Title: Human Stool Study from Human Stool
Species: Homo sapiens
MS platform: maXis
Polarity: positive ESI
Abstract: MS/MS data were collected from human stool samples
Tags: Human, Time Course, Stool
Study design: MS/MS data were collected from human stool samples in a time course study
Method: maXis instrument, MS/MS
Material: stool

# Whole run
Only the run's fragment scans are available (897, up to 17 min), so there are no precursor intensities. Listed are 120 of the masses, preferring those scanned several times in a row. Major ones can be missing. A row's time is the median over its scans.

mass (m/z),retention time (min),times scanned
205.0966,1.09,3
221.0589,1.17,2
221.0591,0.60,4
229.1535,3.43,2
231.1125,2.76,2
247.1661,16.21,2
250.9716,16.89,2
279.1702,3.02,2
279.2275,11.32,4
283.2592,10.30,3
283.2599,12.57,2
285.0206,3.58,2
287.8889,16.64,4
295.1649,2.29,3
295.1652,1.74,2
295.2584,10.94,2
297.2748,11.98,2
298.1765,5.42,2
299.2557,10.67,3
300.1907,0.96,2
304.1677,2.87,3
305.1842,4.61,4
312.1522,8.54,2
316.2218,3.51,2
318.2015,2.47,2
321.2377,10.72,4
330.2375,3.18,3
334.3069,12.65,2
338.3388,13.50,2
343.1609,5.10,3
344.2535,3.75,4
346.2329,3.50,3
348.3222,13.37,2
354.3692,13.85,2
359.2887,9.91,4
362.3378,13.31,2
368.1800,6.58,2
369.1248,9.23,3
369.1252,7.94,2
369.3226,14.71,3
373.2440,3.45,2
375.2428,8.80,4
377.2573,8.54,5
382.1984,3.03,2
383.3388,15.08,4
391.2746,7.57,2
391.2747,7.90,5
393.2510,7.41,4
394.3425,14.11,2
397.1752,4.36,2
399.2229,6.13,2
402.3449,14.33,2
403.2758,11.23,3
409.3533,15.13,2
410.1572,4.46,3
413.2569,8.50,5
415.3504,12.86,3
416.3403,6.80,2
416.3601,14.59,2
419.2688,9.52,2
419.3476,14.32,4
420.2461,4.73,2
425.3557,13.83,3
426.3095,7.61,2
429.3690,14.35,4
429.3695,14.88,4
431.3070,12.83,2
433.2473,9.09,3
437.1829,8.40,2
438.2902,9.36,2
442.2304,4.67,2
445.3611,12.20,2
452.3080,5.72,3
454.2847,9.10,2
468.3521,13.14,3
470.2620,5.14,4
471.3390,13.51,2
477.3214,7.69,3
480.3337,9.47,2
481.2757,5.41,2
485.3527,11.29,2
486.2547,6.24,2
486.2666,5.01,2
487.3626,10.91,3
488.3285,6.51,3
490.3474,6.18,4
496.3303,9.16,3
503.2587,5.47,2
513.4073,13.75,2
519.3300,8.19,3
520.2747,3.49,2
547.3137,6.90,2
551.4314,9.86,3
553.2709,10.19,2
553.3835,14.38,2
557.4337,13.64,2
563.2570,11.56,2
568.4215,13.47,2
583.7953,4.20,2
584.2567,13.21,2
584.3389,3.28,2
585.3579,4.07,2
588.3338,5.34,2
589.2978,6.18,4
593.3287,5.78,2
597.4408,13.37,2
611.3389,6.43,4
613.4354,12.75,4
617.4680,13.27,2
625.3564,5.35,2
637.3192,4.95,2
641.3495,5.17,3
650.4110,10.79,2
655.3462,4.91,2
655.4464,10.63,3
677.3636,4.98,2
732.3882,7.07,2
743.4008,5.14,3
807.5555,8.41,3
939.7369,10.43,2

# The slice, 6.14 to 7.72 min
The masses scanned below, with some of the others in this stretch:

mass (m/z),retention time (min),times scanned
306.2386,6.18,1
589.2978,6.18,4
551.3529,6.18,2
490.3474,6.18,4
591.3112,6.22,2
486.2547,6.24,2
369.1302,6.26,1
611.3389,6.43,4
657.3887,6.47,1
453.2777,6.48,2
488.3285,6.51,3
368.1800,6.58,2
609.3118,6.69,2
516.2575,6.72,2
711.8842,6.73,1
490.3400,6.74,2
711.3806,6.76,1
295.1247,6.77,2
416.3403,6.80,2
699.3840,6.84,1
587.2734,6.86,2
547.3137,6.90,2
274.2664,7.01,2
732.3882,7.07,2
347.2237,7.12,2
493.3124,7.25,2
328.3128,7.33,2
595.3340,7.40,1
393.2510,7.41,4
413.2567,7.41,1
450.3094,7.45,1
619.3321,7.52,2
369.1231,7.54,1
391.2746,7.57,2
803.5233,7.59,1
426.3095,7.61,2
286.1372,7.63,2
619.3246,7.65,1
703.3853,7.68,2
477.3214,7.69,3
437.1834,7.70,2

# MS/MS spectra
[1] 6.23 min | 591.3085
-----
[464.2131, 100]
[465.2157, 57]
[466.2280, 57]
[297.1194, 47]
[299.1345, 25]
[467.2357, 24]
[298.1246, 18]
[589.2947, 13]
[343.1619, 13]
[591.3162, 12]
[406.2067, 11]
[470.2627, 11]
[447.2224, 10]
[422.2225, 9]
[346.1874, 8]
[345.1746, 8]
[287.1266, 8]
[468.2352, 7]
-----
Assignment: Best ion formula, uncertain: C33H41N4O6+. The selected precursor is its M+2 isotope peak.

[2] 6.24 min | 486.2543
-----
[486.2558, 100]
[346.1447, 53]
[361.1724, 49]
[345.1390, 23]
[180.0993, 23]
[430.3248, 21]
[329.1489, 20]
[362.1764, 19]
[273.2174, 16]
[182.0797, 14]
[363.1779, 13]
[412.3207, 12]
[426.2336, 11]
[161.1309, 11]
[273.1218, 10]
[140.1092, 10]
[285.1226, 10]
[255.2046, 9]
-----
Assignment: Best ion formula, uncertain: C26H36N3O6+. This scan alone may not settle the call.
Peak assignments:
  161.1309 C12H17+
  182.0797 C9H12NO3+
  255.2046 C14H27N2O2+
  273.1218 C15H17N2O3+
  273.2174 C14H29N2O3+
  285.1226 C16H17N2O3+
  329.1489 C18H21N2O4+
  361.1724 C19H25N2O5+
  486.2558 precursor

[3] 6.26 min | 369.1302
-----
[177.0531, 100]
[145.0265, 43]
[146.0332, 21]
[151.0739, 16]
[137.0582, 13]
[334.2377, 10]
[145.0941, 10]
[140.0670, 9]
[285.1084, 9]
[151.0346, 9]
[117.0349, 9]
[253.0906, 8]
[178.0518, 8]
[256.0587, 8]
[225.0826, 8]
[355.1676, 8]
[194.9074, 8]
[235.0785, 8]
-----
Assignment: [M+H]+ of C21H20O6; a weak lead is curcumin, COc1cc(C=CC(=O)CC(=O)C=Cc2ccc(O)c(OC)c2)ccc1O or something close to it.
Peak assignments:
  117.0349 C8H5O+
  137.0582 C8H9O2+
  145.0265 C9H5O2+
  151.0739 C9H11O2+
  177.0531 C10H9O3+

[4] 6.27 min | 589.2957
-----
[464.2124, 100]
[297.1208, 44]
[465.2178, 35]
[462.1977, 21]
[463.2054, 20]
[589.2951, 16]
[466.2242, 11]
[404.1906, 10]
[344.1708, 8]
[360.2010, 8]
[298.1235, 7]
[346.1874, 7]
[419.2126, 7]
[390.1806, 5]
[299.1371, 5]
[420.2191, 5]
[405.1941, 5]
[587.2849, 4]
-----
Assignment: C33H41N4O6+; most likely C33H40N4O6 as [M+H]+. No structure assigned. Class: Tetrapyrroles and derivatives.
Chance of each structure for C33H40N4O6 [M+H]+:
  CCC1=C(C)C(C=c2[nH]c(=Cc3[nH]c(CC4NC(=O)C(C)=C4CC)c(C)c3CCC(=O)O)c(CCC(=O)O)c2C)=NC1=O (0.44)
  other (0.56)
Peak assignments:
  390.1806 C23H24N3O3+
  419.2126 C24H27N4O3+
  420.2191 C26H30NO4+
  462.1977 C26H28N3O5+
  463.2054 C30H27N2O3+
  464.2124 C27H30NO6+
  466.2242 C27H32NO6+

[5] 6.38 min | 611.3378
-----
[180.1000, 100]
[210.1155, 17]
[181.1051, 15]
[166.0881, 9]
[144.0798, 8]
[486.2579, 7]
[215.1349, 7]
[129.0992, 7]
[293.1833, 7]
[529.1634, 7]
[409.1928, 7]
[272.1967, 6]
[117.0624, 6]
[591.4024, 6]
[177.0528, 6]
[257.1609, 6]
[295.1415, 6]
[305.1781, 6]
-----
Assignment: C33H47N4O7+; most likely C33H46N4O7 as [M+H]+. No structure assigned. This scan alone may not settle the call.
Peak assignments:
  144.0798 C10H10N+
  166.0881 C9H12NO2+
  257.1609 C11H21N4O3+
  272.1967 C13H26N3O3+
  409.1928 C20H29N2O7+
  486.2579 C26H36N3O6+

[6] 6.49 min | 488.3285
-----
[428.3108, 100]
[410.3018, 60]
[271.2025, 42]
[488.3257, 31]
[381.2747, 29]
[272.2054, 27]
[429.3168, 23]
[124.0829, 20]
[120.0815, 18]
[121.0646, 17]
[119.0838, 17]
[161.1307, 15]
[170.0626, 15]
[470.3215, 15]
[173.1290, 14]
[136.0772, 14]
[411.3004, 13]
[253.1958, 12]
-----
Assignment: Precursor loses H2O to 470.3215, C2H4O2 to 428.3108. Tentative formulas, best first: C28H46N3O2S+ 0.11.

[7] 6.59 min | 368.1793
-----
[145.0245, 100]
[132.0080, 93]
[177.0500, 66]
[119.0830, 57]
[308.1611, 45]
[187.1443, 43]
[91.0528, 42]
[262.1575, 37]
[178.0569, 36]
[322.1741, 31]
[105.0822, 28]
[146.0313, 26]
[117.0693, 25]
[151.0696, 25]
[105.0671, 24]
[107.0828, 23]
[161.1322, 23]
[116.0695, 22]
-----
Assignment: Precursor loses CH2O2 to 322.1741, C2H4O2 to 308.1611. By mass alone: 116.0695 C5H10NO2+. Tentative formulas, best first: C17H26N3O6+ 0.24.

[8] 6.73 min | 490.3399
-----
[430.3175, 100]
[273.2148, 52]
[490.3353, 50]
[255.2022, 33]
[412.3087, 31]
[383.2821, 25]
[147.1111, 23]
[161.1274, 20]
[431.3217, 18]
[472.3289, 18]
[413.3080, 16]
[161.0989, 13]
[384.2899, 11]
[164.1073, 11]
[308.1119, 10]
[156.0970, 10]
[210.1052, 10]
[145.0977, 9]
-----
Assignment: Precursor loses H2O to 472.3289, C2H4O2 to 430.3175. By mass alone: 147.1111 C6H15N2O2+.

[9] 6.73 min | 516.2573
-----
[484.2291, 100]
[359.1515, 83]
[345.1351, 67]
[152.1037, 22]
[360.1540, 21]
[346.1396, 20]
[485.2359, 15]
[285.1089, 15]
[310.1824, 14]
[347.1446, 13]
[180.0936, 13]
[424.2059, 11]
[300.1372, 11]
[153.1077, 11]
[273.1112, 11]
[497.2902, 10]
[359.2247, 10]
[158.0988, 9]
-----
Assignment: Precursor loses CH4O to 484.2291.

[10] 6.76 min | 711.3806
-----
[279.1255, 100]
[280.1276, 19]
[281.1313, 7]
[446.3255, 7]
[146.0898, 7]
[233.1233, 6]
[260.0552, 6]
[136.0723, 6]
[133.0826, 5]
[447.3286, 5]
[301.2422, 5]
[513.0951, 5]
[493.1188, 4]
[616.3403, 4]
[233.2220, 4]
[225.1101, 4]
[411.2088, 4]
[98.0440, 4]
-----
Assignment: No confident match or formula.

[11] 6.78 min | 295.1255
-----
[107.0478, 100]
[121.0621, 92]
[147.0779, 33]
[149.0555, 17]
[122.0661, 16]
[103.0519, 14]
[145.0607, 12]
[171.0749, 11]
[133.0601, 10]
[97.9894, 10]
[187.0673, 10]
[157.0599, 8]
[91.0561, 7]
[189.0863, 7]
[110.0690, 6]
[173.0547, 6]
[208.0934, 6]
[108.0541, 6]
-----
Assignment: Best ion formula, uncertain: C14H19N2O5+.
Peak assignments:
  91.0561 C7H7+
  103.0519 C3H7N2O2+
  107.0478 C7H7O+
  121.0621 C3H9N2O3+
  133.0601 C4H9N2O3+
  145.0607 C5H9N2O3+
  147.0779 C5H11N2O3+
  149.0555 C4H9N2O4+
  157.0599 C6H9N2O3+
  171.0749 C7H11N2O3+
  173.0547 C6H9N2O4+
  189.0863 C7H13N2O4+

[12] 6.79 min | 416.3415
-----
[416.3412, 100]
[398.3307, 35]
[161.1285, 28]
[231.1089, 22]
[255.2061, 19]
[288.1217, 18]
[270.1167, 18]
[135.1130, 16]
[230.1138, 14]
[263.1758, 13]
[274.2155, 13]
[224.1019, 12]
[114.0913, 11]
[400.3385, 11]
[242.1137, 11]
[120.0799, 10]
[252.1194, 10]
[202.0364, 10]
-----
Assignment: Precursor loses H2O to 398.3307.

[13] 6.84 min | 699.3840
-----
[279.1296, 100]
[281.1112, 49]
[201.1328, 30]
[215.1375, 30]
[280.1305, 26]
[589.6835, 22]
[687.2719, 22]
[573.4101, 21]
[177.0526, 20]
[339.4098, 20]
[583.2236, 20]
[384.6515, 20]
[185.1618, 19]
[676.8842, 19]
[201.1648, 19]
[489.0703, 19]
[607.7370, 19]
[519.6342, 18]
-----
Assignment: No annotation.

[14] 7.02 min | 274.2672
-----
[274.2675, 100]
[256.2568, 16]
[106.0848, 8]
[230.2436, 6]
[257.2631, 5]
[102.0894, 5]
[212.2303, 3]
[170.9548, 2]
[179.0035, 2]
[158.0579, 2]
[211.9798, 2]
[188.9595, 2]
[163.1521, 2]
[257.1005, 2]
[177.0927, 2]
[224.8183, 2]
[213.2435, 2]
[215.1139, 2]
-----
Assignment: Precursor loses H2O to 256.2568.

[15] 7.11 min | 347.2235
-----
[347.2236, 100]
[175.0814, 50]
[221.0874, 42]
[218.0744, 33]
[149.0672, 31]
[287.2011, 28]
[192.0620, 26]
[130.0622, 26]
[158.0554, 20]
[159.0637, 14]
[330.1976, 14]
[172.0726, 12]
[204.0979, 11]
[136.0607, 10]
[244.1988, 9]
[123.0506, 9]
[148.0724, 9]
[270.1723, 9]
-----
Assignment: Precursor loses NH3 to 330.1976, C2H4O2 to 287.2011.

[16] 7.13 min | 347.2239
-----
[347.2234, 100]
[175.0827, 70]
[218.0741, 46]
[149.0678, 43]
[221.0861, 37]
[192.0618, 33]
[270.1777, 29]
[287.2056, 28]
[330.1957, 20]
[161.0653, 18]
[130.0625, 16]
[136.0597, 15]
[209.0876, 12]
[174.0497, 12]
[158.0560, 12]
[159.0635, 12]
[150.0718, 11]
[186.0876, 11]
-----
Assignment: Precursor loses NH3 to 330.1957, C2H4O2 to 287.2056.

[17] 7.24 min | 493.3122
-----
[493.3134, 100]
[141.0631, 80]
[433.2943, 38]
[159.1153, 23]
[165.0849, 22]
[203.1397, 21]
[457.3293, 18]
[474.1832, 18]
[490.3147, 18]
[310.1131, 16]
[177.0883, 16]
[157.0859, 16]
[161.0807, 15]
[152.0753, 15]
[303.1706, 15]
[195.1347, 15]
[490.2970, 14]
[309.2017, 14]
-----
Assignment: Precursor loses C2H4O2 to 433.2943.

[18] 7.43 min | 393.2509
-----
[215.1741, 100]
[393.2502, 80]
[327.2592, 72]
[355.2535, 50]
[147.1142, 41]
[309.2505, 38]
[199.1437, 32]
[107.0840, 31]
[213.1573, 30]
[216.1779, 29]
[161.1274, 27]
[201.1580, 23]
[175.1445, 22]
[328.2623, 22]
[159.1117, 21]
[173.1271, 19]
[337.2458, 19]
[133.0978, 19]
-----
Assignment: No confident match or formula.

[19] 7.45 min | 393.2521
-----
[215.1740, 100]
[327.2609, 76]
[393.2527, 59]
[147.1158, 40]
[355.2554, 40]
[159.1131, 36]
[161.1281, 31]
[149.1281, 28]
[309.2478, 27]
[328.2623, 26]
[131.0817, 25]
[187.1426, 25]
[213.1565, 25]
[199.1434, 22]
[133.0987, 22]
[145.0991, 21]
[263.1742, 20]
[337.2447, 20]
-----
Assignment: Unassigned.

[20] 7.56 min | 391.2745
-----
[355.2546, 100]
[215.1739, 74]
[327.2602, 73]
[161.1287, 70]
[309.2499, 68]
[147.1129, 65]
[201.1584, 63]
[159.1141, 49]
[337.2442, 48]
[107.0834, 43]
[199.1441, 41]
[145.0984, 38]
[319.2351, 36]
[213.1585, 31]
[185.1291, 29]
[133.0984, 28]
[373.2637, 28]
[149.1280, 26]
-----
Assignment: Precursor loses H2O to 373.2637, 2 H2O to 355.2546, 3 H2O to 337.2442, CH2O2 + H2O to 327.2602.

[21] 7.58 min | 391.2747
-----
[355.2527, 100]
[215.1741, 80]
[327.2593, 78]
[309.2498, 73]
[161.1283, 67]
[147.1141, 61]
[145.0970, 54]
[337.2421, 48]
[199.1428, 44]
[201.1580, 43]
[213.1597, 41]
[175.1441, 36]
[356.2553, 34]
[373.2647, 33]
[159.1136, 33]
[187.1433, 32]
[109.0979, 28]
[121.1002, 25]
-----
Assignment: Precursor loses H2O to 373.2647, 2 H2O to 355.2527, 3 H2O to 337.2421, CH2O2 + H2O to 327.2593.

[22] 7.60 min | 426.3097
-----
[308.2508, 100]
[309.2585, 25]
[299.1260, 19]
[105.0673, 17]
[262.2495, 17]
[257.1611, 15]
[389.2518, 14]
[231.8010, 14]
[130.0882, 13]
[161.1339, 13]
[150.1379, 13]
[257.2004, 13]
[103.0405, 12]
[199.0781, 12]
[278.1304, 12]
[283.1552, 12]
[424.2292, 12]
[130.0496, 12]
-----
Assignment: By mass alone: 130.0882 C6H12NO2+.

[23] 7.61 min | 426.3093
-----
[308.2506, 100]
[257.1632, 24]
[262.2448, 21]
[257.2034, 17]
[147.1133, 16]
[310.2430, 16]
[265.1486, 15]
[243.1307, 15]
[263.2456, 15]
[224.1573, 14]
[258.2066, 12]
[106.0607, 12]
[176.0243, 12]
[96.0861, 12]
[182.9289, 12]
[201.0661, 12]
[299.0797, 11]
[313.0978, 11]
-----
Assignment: Tentative formulas, best first: C26H40N3O2+ 0.08.

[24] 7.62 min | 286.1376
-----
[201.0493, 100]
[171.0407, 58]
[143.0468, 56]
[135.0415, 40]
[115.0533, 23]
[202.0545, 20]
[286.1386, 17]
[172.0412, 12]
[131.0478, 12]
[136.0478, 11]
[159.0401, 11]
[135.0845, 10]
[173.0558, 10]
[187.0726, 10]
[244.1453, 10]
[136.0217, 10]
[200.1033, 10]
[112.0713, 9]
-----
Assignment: Not annotated.

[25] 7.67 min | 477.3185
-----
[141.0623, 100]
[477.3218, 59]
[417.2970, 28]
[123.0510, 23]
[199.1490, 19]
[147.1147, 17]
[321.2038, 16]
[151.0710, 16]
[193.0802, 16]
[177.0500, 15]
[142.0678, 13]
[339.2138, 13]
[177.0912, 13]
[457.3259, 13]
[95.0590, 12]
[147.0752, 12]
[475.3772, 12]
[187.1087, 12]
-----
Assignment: Precursor loses C2H4O2 to 417.2970.

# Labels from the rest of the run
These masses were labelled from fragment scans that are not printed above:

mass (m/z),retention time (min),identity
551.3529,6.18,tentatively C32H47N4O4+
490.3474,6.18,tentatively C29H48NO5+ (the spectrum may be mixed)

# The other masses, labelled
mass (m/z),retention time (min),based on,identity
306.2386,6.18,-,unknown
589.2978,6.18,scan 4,probably C33H40N4O6 [M+H]+
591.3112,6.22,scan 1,perhaps an isotope peak of C33H41N4O6+
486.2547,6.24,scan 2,tentatively C26H36N3O6+
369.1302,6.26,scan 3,"tentatively curcumin or an isomer, C21H20O6 [M+H]+"
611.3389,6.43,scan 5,probably C33H46N4O7 [M+H]+
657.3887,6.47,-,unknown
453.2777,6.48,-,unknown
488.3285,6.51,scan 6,unknown
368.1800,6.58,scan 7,unknown
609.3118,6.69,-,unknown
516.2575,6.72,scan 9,unknown
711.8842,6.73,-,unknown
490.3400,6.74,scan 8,unknown
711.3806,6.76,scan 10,unknown
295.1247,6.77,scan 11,tentatively C14H19N2O5+
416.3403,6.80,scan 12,unknown
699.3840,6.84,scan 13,unknown
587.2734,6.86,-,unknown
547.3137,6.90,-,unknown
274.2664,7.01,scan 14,unknown
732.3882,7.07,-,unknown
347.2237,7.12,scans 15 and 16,unknown
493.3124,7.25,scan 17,unknown
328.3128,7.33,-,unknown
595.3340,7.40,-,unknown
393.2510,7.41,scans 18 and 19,unknown
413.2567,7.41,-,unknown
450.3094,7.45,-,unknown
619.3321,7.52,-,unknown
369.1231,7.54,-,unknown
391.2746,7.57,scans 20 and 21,unknown
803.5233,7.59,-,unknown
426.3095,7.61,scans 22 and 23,unknown
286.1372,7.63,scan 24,unknown
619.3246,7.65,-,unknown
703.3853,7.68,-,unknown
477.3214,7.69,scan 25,unknown
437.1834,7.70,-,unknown